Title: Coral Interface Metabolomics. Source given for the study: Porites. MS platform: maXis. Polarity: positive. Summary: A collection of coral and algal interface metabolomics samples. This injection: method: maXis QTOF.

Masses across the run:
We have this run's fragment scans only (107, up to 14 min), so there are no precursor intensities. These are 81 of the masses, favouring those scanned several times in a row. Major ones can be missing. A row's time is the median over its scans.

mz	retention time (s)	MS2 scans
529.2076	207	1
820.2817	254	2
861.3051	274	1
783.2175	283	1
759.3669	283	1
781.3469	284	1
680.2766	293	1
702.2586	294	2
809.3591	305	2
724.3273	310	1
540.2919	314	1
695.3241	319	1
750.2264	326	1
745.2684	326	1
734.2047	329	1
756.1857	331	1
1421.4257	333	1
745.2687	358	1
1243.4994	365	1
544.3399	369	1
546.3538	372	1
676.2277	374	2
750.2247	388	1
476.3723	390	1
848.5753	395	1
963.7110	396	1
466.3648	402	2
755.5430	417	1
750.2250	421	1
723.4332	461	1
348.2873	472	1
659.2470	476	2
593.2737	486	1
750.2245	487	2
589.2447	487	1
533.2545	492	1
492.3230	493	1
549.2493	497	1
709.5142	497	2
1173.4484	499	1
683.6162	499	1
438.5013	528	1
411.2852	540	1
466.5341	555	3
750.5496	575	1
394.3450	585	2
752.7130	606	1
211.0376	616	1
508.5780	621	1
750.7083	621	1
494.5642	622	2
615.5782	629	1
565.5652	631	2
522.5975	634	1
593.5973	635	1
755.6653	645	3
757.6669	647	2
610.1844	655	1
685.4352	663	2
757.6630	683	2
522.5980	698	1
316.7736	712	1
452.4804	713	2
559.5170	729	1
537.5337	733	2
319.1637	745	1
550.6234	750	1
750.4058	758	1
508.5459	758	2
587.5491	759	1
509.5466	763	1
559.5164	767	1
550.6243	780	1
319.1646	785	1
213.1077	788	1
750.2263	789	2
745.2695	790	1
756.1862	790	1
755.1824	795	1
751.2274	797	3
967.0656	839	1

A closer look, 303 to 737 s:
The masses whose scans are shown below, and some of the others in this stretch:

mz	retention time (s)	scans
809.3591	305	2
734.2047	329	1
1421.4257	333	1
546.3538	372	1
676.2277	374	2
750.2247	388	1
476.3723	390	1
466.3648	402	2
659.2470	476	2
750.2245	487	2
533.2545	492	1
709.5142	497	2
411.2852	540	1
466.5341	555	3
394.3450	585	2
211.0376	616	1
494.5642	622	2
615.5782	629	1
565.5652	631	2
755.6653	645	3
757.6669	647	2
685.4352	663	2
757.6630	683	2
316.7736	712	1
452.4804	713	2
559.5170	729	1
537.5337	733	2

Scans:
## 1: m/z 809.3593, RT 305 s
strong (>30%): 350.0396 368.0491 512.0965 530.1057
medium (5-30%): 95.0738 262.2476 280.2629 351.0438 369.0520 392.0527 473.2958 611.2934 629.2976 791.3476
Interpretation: Mass differences fit H2O to 791.3476, C6H12O6 to 629.2976.

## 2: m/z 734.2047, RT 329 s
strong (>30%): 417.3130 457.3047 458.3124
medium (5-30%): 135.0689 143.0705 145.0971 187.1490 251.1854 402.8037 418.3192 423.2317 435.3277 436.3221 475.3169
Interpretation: Low-mass fragments fit 145.0971 C6H13N2O2+, 143.0705 C7H11O3+.

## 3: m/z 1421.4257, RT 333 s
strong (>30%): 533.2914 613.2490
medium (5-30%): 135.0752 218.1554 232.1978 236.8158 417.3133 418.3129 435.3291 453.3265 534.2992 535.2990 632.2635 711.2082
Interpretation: No annotation.

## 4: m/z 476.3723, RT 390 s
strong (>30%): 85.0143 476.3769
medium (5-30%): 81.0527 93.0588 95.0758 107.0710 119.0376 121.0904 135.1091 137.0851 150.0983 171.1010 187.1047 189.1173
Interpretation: Low-mass fragments fit 107.0710 C4H11O3+.

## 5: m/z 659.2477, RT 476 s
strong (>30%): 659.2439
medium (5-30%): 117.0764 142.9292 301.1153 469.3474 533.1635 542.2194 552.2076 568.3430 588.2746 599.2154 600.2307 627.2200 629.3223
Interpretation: Best ion formula, uncertain: C36H36N4NaO7+. This ion alone may not settle the call.

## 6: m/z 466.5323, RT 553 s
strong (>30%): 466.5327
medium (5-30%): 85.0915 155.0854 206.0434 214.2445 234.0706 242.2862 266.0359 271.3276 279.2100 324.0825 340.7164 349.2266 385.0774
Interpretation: Best ion formula, uncertain: C32H68N+. This scan alone may not settle the call.

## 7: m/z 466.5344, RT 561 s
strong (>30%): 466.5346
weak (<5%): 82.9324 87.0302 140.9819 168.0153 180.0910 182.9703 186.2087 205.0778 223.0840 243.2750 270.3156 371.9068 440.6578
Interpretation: Best ion formula, uncertain: C32H68N+.

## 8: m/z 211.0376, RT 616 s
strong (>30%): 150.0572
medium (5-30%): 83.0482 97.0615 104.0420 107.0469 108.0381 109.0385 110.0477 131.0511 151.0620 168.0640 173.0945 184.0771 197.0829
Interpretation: Unknown.

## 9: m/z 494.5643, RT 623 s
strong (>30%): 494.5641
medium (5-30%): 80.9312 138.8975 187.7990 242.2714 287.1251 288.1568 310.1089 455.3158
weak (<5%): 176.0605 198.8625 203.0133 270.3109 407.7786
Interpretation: Best ion formula, uncertain: C34H72N+. This scan alone may not settle the call.

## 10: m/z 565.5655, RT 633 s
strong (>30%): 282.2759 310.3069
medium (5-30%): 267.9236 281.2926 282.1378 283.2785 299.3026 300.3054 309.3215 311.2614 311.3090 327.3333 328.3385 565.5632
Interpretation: Ion formula C36H73N2O2+; adduct and structure open. This scan alone may not settle the call. Much of the strong signal is not assigned to this ion.

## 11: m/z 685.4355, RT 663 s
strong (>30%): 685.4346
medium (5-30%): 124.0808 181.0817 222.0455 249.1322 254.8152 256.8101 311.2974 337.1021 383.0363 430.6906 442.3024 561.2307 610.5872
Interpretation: Best ion formula, uncertain: C42H63NaO4P+. This ion alone may not settle the call.

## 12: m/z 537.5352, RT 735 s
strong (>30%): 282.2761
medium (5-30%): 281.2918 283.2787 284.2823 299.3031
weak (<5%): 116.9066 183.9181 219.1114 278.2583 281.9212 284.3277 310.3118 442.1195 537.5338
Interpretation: Best ion formula, uncertain: C34H69N2O2+. This scan alone may not settle the call. Much of the strong signal is not assigned to this ion.

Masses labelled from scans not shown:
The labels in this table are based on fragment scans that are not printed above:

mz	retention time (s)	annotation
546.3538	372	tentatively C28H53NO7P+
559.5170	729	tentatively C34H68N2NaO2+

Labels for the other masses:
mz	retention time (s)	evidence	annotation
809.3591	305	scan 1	unlabelled
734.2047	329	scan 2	unlabelled
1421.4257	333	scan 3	unlabelled
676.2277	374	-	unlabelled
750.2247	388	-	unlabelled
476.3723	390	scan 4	unlabelled
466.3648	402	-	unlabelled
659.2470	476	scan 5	tentatively C36H36N4NaO7+
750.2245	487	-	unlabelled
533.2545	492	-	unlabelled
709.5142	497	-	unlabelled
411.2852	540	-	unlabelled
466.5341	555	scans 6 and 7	tentatively C32H68N+
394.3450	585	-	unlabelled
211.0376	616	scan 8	unlabelled
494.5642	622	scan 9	tentatively C34H72N+
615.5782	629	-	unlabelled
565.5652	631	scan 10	probably C36H73N2O2+ (the spectrum may be mixed)
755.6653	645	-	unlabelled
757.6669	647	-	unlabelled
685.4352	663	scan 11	tentatively C42H63NaO4P+
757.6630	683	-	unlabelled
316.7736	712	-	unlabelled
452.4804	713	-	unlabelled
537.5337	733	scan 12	tentatively C34H69N2O2+ (the spectrum may be mixed)